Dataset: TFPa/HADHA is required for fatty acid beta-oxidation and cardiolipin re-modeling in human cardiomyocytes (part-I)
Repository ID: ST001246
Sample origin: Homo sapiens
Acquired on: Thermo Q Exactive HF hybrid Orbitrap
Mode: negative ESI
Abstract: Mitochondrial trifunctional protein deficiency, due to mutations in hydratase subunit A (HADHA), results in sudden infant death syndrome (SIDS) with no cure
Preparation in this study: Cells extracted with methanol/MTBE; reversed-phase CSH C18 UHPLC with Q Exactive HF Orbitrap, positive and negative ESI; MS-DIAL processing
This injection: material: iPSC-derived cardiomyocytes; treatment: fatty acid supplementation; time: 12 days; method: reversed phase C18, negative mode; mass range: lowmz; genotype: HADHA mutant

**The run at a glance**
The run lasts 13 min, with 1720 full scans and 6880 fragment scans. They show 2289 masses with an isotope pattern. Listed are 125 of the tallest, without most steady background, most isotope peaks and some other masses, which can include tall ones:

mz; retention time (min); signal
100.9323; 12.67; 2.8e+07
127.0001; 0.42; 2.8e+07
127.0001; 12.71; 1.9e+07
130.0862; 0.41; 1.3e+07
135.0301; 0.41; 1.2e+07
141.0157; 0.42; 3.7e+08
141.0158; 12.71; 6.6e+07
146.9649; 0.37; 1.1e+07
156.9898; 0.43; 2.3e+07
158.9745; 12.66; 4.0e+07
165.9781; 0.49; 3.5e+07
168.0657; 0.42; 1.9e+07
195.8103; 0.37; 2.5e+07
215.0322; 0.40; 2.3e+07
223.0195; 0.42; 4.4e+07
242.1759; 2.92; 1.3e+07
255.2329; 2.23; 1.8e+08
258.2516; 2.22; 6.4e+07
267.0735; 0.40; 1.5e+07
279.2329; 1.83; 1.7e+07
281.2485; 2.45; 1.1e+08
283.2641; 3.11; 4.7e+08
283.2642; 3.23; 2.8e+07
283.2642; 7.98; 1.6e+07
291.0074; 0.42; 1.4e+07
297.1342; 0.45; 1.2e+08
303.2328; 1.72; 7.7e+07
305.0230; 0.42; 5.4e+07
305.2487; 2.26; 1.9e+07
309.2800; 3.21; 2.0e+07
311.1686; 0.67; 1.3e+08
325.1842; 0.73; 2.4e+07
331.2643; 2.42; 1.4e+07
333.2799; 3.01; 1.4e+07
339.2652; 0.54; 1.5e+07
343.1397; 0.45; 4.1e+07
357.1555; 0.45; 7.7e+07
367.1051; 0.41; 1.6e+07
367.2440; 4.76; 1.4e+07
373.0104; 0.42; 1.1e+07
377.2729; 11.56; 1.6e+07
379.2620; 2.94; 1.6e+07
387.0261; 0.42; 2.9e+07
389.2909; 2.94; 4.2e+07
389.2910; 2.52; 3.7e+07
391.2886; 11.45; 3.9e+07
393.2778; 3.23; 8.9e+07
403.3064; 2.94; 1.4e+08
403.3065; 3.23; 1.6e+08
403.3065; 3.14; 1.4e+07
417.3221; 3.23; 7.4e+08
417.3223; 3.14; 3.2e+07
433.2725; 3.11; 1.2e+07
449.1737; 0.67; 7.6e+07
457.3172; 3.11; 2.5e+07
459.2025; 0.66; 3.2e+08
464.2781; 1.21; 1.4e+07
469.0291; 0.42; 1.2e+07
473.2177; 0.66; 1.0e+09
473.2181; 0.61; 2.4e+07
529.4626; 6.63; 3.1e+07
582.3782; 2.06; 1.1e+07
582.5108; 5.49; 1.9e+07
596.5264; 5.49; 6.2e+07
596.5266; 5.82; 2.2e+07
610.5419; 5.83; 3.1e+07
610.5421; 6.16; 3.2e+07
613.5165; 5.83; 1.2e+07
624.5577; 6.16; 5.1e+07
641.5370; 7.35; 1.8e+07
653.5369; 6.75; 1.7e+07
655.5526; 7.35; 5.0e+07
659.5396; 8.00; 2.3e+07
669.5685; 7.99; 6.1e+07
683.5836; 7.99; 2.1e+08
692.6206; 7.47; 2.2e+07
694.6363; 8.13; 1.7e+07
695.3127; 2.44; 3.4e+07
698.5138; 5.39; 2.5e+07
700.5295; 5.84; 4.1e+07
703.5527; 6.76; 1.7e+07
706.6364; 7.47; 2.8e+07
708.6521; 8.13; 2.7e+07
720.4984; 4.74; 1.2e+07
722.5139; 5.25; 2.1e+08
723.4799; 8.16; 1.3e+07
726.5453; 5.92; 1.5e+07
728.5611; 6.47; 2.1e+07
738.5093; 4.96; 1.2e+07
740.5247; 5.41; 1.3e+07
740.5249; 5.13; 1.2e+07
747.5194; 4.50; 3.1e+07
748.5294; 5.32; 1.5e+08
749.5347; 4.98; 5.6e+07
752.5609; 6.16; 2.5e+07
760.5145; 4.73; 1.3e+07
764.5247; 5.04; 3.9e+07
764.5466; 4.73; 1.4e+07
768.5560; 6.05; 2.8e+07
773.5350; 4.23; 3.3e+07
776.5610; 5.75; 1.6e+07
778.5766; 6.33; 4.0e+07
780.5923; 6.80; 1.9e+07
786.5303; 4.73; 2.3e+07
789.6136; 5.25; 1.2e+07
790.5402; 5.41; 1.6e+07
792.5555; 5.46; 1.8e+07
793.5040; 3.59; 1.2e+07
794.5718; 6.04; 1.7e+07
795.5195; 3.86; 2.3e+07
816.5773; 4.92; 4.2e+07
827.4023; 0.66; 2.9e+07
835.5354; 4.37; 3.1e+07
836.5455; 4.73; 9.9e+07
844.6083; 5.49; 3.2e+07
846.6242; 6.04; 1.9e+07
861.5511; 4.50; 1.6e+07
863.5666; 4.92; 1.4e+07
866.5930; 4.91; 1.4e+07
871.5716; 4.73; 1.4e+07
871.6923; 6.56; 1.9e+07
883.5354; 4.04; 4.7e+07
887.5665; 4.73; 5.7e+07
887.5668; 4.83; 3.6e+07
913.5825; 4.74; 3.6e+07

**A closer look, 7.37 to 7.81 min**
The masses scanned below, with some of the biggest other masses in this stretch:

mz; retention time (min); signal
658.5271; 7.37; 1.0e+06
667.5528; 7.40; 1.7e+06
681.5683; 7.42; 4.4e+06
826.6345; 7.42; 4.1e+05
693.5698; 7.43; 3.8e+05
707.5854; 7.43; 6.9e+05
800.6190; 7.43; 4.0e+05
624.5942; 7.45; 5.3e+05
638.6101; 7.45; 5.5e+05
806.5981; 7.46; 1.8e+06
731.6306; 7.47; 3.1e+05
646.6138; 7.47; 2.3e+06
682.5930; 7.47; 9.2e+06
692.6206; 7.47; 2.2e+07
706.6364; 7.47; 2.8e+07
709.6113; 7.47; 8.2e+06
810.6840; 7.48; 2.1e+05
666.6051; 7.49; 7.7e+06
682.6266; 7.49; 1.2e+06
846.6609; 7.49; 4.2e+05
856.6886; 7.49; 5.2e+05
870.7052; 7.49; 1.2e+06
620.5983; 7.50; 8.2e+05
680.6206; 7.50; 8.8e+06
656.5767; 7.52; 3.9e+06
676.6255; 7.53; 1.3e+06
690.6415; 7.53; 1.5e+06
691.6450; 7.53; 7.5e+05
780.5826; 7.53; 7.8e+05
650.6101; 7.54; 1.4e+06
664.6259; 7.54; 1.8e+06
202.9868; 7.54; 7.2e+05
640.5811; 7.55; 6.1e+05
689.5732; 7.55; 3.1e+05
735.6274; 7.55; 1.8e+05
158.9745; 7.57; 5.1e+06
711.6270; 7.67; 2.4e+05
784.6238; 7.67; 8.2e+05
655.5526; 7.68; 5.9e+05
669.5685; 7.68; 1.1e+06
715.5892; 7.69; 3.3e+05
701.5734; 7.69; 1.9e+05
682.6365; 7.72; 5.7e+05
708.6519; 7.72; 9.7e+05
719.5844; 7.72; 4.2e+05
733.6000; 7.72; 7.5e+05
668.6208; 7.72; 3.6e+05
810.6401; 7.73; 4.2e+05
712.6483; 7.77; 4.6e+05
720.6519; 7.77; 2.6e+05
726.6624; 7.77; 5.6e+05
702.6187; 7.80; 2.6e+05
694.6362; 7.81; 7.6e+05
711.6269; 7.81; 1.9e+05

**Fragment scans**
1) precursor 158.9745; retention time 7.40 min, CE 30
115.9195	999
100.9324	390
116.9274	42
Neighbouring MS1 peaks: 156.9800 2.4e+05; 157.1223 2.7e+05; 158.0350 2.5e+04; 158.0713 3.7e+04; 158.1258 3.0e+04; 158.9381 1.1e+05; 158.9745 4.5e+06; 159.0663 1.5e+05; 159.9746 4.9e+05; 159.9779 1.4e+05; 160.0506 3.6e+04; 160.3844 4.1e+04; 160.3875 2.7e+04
Reads as inorganic or metal-containing ion. Estimated probability 0.80.

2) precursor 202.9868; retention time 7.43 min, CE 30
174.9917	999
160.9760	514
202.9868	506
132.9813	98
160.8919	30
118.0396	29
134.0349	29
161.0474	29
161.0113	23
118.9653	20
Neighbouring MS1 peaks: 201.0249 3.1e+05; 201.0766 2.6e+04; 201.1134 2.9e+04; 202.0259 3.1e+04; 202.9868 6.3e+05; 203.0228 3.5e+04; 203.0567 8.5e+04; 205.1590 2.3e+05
Mass differences fit CO to 174.9917, C2H2O to 160.9760. Tentative formulas, best first: C6H4ClN2O4- 0.43.

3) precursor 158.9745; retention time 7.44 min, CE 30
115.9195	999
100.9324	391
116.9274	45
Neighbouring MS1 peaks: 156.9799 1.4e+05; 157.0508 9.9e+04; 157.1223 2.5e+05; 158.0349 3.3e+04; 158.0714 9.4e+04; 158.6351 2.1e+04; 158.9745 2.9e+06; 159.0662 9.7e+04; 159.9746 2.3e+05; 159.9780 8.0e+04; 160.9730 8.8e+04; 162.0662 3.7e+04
Reads as inorganic or metal-containing ion. Estimated probability 0.80.

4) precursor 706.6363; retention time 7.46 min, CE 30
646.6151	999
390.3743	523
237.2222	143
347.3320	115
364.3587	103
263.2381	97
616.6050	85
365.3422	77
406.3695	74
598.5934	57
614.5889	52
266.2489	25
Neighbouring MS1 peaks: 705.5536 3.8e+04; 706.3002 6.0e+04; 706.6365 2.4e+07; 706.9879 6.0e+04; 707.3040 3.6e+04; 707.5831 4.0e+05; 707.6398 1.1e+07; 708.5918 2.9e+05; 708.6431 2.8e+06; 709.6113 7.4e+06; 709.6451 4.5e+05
A weak lead: Cer 42:2;O2, C42H81NO3, [M+CH3COO]-. Estimated probability 0.59.
Fragment ions:
237.2222 C16H29O-
263.2381 C18H31O-
347.3320 C24H43O-
364.3587 C24H46NO-
365.3422 C24H45O2-
390.3743 C26H48NO-
406.3695 C26H48NO2-
598.5934 C41H76NO-
614.5889 C41H76NO2-
616.6050 C41H78NO2-
646.6151 C42H80NO3-

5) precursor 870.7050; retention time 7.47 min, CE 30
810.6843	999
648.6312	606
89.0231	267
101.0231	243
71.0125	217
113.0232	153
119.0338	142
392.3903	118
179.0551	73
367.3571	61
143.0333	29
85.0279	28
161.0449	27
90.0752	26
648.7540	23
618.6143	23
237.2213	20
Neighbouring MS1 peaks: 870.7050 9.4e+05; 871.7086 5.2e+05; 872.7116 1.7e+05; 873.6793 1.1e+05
[M+CH3COO]- of HexCer 42:1;O2, C48H93NO8. Estimated probability 0.98.
Fragment ions:
179.0551 C6H11O6-
367.3571 C24H47O2-
392.3903 C26H50NO-
648.6312 C42H82NO3-
810.6843 C48H92NO8-

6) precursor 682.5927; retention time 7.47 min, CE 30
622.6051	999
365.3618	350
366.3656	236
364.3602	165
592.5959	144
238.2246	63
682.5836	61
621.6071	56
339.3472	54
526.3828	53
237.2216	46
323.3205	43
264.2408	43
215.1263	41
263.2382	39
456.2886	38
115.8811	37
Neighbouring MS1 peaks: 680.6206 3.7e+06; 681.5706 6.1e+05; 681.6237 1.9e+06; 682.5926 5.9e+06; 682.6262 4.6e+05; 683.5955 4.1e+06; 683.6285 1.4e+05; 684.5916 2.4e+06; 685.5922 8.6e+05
Elutes with scan 4, and together they fit one molecule, C42H81NO3, as [M+CH3COO]- there and [M+Cl]- here. Likely the lipid Cer 42:2;O2 (C42H81NO3, [M+Cl]-). Another ion of the same compound would help confirm this. Estimated probability 0.74.
Fragment ions:
237.2216 C16H29O-
682.5836 C42H81ClNO3- (precursor)

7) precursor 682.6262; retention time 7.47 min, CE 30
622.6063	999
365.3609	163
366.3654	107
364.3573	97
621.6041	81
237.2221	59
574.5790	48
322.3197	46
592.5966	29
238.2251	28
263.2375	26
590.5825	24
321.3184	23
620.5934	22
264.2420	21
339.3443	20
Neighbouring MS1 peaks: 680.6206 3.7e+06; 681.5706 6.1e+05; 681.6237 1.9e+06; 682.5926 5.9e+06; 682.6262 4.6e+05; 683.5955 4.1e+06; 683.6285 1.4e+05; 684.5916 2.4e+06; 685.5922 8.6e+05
Tentative formulas, best first: C44H80N3O2- 0.10. The spectrum may be mixed.

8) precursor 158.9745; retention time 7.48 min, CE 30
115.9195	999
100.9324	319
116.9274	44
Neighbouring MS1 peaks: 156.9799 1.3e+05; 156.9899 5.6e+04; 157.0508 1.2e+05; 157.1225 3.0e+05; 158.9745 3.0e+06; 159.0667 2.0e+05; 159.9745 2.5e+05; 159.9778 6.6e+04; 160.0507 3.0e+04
Reads as inorganic or metal-containing ion. Estimated probability 0.80.

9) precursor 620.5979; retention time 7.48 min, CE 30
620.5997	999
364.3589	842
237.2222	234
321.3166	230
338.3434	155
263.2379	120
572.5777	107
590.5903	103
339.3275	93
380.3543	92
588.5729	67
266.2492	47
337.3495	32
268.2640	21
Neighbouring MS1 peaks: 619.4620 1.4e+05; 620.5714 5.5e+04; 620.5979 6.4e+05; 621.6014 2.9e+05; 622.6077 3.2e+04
[M-H]- of C40H79NO3. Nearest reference: Cer 40:1;O2; the fit is partial.
Fragment ions:
237.2222 C16H29O-
263.2379 C18H31O-
268.2640 C17H34NO-
321.3166 C22H41O-
338.3434 C22H44NO-
339.3275 C22H43O2-
364.3589 C24H46NO-
380.3543 C24H46NO2-
572.5777 C39H74NO-
588.5729 C39H74NO2-
620.5997 C40H78NO3- (precursor)

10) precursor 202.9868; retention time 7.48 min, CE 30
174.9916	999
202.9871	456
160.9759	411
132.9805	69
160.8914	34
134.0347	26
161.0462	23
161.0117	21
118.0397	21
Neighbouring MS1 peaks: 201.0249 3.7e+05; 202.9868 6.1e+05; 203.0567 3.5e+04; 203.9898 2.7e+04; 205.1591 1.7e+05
Mass differences fit CO to 174.9916, C2H2O to 160.9759. Tentative formulas, best first: C5H4N2O5P- 0.73. Under C5H4N2O5P-: assigned product ions: 174.9916 C4H4N2O4P-, 160.9759 C3H2N2O4P-, 132.9805 C2H2N2O3P-.

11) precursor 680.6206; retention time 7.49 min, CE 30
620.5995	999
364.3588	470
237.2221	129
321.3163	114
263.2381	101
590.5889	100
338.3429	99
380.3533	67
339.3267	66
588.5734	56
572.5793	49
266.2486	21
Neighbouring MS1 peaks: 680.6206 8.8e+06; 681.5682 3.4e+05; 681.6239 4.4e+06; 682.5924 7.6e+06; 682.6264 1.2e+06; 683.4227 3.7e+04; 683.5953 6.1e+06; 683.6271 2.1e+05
Elutes with scan 9, and together they fit one molecule, C40H79NO3, as [M-H]- there and [M+CH3COO]- here. So this ion is probably C42H82NO5-.
Fragment ions:
237.2221 C16H29O-
263.2381 C18H31O-
321.3163 C22H41O-
338.3429 C22H44NO-
339.3267 C22H43O2-
364.3588 C24H46NO-
380.3533 C24H46NO2-
588.5734 C39H74NO2-
590.5889 C39H76NO2-
620.5995 C40H78NO3-

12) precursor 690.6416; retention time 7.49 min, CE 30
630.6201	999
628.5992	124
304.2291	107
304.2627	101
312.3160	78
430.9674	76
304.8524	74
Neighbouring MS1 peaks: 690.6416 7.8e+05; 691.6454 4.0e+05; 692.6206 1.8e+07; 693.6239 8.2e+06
Best ion formula, uncertain: C44H84NO4-. Estimated probability 0.66.
Fragment ions:
630.6201 C42H80NO2-

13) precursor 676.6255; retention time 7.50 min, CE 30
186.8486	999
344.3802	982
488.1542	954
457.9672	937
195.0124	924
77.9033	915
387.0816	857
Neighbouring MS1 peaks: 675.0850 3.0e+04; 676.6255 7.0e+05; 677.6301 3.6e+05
Best ion formula, uncertain: C43H82NO4-. A better scan would help confirm this. Much of the strong signal is not assigned to this ion.

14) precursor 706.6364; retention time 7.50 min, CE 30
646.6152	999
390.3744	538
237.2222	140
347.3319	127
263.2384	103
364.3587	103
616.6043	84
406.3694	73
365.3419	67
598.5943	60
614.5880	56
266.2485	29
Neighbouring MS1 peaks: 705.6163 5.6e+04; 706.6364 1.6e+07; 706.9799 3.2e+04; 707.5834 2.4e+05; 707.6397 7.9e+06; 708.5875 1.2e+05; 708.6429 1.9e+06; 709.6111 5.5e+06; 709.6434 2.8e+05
Comes out with scan 6, and the two masses fit one molecule, C42H81NO3, as [M+Cl]- there and [M+CH3COO]- here. A weak lead: Cer 42:2;O2, C42H81NO3, [M+CH3COO]-. Estimated probability 0.59.
Fragment ions:
237.2222 C16H29O-
263.2384 C18H31O-
347.3319 C24H43O-
364.3587 C24H46NO-
365.3419 C24H45O2-
390.3744 C26H48NO-
406.3694 C26H48NO2-
598.5943 C41H76NO-
614.5880 C41H76NO2-
616.6043 C41H78NO2-
646.6152 C42H80NO3-

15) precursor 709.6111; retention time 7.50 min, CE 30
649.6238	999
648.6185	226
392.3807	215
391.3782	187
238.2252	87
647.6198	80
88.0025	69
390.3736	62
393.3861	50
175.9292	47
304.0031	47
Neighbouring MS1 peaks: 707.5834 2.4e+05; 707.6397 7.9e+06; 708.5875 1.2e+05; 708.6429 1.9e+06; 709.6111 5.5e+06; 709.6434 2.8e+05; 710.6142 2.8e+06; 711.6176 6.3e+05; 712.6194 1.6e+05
Elutes with scan 6, and together they fit one molecule, C42H81NO3, as [M+Cl]- there and [M+NO3]- here. Without that clue: Tentative formulas, best first: C42H81N2O6- 0.38.

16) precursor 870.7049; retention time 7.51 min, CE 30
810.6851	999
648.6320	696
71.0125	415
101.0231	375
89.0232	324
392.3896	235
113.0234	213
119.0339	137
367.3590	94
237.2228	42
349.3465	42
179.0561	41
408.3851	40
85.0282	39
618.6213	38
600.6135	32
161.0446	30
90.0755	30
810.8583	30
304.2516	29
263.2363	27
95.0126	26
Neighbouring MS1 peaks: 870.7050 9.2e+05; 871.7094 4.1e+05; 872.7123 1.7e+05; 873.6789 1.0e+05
The ion is C50H96NO10-.

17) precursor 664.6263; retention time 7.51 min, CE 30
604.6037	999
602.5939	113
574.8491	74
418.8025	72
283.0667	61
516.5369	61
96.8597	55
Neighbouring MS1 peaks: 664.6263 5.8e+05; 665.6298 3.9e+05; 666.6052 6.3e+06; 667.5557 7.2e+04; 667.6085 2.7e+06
Best ion formula, uncertain: C42H82NO4-. Estimated probability 0.50.
Fragment ions:
604.6037 C40H78NO2-

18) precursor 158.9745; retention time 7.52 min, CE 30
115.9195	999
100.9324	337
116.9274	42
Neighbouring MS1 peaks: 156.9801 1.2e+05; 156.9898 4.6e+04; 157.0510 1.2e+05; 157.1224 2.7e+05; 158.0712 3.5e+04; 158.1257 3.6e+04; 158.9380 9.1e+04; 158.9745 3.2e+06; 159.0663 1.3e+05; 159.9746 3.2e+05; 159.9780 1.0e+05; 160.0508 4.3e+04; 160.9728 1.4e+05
Reads as inorganic or metal-containing ion. Estimated probability 0.80.

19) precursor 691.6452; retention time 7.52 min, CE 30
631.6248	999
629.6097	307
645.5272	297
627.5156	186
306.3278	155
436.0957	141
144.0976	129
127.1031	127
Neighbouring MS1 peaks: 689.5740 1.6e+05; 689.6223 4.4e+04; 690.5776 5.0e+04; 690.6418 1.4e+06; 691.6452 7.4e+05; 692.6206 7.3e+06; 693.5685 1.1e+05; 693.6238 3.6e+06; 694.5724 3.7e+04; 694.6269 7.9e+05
Reads as inorganic or metal-containing ion. Estimated probability 0.80.

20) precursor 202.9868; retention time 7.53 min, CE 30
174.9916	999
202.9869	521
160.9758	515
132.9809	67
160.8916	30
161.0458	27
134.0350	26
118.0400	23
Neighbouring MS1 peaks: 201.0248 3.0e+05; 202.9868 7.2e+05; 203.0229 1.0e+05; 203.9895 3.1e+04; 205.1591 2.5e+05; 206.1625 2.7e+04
Mass differences fit CO to 174.9916, C2H2O to 160.9758. Tentative formulas, best first: C5H4N2O5P- 0.59. Under C5H4N2O5P-: assigned ions: 174.9916 C4H4N2O4P-, 160.9758 C3H2N2O4P-, 132.9809 C2H2N2O3P-.

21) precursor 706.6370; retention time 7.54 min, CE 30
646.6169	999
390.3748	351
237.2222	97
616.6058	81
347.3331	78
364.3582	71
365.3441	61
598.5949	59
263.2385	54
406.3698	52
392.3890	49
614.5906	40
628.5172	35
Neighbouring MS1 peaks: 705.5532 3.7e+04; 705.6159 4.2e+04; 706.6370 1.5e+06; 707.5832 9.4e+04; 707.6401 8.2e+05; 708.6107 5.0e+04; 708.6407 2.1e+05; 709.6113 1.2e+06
Elutes with scan 6, and together they fit one molecule, C42H81NO3, as [M+Cl]- there and [M+CH3COO]- here. The ion is then C44H84NO5-.

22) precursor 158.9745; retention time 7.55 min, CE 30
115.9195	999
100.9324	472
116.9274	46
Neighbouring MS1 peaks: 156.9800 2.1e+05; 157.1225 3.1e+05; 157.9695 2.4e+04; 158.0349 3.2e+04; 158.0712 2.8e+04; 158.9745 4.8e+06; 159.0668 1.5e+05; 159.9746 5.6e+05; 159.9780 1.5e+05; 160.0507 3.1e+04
Reads as inorganic or metal-containing ion. Estimated probability 0.80.

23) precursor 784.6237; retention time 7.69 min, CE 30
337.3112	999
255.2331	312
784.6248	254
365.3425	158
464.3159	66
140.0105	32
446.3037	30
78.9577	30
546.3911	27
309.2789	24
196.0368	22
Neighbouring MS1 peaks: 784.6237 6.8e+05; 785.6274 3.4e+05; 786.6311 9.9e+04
Ion C45H87NO7P-, likely [M-H]- of C45H88NO7P; structure open. Estimated probability 0.98. Class: Glycerophospholipids.
Fragment ions:
255.2331 C16H31O2-
337.3112 C22H41O2-
365.3425 C24H45O2-
464.3159 C23H47NO6P-
784.6248 C45H87NO7P- (precursor)

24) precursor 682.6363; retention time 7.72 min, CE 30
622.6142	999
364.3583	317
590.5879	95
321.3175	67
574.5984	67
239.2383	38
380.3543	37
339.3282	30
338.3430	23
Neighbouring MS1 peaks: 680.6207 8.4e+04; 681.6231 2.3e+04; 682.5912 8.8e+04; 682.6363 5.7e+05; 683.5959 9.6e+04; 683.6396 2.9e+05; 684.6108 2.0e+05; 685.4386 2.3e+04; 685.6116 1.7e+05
Ion C42H84NO5-, likely [M+CH3COO]- of C40H81NO3; structure open. Estimated probability 1.00. Class: Sphingolipids.
Fragment ions:
364.3583 C24H46NO-
590.5879 C39H76NO2-
622.6142 C40H80NO3-

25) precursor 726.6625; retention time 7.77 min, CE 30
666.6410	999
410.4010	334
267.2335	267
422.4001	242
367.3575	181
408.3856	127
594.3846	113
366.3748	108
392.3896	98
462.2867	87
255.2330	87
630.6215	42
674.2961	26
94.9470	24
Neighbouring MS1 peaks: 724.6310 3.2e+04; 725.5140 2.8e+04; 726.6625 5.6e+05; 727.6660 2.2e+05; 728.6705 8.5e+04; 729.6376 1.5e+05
Ion C44H88NO6-, likely [M+CH3COO]- of C42H85NO4; structure open. Estimated probability 1.00.
Fragment ions:
255.2330 C16H31O2-
267.2335 C17H31O2-
366.3748 C24H48NO-
367.3575 C24H47O2-
392.3896 C26H50NO-
408.3856 C26H50NO2-
410.4010 C26H52NO2-
422.4001 C27H52NO2-
666.6410 C42H84NO4-

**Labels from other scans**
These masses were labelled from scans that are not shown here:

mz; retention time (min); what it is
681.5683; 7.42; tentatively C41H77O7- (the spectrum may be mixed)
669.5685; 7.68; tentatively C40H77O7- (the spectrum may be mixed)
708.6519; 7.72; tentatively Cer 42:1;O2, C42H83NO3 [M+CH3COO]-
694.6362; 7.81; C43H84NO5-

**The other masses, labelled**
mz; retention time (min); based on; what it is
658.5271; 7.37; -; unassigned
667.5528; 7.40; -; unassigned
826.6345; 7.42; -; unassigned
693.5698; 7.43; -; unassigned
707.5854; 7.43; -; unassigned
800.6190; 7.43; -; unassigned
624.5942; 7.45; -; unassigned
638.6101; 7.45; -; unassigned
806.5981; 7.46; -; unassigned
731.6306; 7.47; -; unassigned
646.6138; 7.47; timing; probably [M-H]- of the molecule that gives 682.5930 (likely Cer 42:2;O2)
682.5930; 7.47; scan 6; likely Cer 42:2;O2, C42H81NO3 [M+Cl]-
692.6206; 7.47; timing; probably [M+HCOO]- of the molecule that gives 682.5930 (likely Cer 42:2;O2)
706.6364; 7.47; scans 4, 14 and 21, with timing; probably [M+CH3COO]- of the molecule that gives 682.5930 (likely Cer 42:2;O2)
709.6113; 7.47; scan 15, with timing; probably [M+NO3]- of the molecule that gives 682.5930 (likely Cer 42:2;O2)
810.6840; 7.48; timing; probably [M-H]- of the molecule that gives 870.7052 (HexCer 42:1;O2)
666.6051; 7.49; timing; probably [M+HCOO]- of the molecule that gives 620.5983 (tentatively Cer 40:1;O2 or an isomer)
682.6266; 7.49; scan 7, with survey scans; probably an isotope peak of 680.6206
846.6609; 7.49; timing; probably [M+Cl]- of the molecule that gives 870.7052 (HexCer 42:1;O2)
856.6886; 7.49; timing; probably [M+HCOO]- of the molecule that gives 870.7052 (HexCer 42:1;O2)
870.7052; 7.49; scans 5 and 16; HexCer 42:1;O2, C48H93NO8 [M+CH3COO]-
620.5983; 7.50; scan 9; tentatively Cer 40:1;O2 or an isomer, C40H79NO3 [M-H]-
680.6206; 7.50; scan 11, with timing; probably [M+CH3COO]- of the molecule that gives 620.5983 (tentatively Cer 40:1;O2 or an isomer)
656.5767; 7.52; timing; probably [M+Cl]- of the molecule that gives 620.5983 (tentatively Cer 40:1;O2 or an isomer)
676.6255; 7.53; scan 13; tentatively C43H82NO4- (the spectrum may be mixed)
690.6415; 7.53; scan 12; tentatively C44H84NO4-
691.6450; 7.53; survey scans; probably an isotope peak of 690.6415
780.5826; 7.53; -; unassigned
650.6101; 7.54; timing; probably [M+HCOO]- of the molecule that gives 664.6259 (tentatively C40H79NO2)
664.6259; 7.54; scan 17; tentatively C42H82NO4-, which with 650.6101 and 640.5811 fits [M+CH3COO]- of C40H79NO2
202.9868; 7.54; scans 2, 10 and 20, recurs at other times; unassigned (perhaps background, or a peak's tail)
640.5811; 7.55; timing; probably [M+Cl]- of the molecule that gives 664.6259 (tentatively C40H79NO2)
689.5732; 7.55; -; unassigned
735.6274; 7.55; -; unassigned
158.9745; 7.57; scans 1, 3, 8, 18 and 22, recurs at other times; probably an inorganic or metal-containing ion (perhaps background, or a peak's tail)
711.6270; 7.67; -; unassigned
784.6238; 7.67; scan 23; probably C45H88NO7P [M-H]-
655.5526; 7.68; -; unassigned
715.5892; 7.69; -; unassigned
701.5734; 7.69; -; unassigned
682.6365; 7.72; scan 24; probably C40H81NO3 [M+CH3COO]-
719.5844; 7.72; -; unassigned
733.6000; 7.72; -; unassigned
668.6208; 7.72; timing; probably [M+HCOO]- of the molecule that gives 682.6365 (C40H81NO3)
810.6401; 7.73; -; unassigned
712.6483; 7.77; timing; probably [M+HCOO]- of the molecule that gives 726.6624 (C42H85NO4)
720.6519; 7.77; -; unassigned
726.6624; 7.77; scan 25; probably C42H85NO4 [M+CH3COO]-
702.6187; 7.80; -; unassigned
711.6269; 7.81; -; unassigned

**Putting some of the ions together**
- At 7.47 min, 5 masses probably come from one molecule, likely Cer 42:2;O2 (C42H81NO3): 682.5930 [M+Cl]-, 646.6138 [M-H]-, 692.6206 [M+HCOO]-, 706.6364 [M+CH3COO]- and 709.6113 [M+NO3]-.
- At 7.49 min, 4 masses probably come from one molecule, HexCer 42:1;O2 (C48H93NO8): 870.7052 [M+CH3COO]-, 810.6840 [M-H]-, 856.6886 [M+HCOO]- and 846.6609 [M+Cl]-.
- At 7.50 min, 4 masses probably come from one molecule, tentatively Cer 40:1;O2 or an isomer (C40H79NO3): 620.5983 [M-H]-, 666.6051 [M+HCOO]-, 680.6206 [M+CH3COO]- and 656.5767 [M+Cl]-.
- At 7.54 min, 3 masses probably come from one molecule, C40H79NO2: 664.6259 [M+CH3COO]-, 650.6101 [M+HCOO]- and 640.5811 [M+Cl]-.
- At 7.72 min, 2 masses probably come from one molecule, C40H81NO3: 682.6365 [M+CH3COO]- and 668.6208 [M+HCOO]-.
- At 7.77 min, 2 masses probably come from one molecule, C42H85NO4: 726.6624 [M+CH3COO]- and 712.6483 [M+HCOO]-.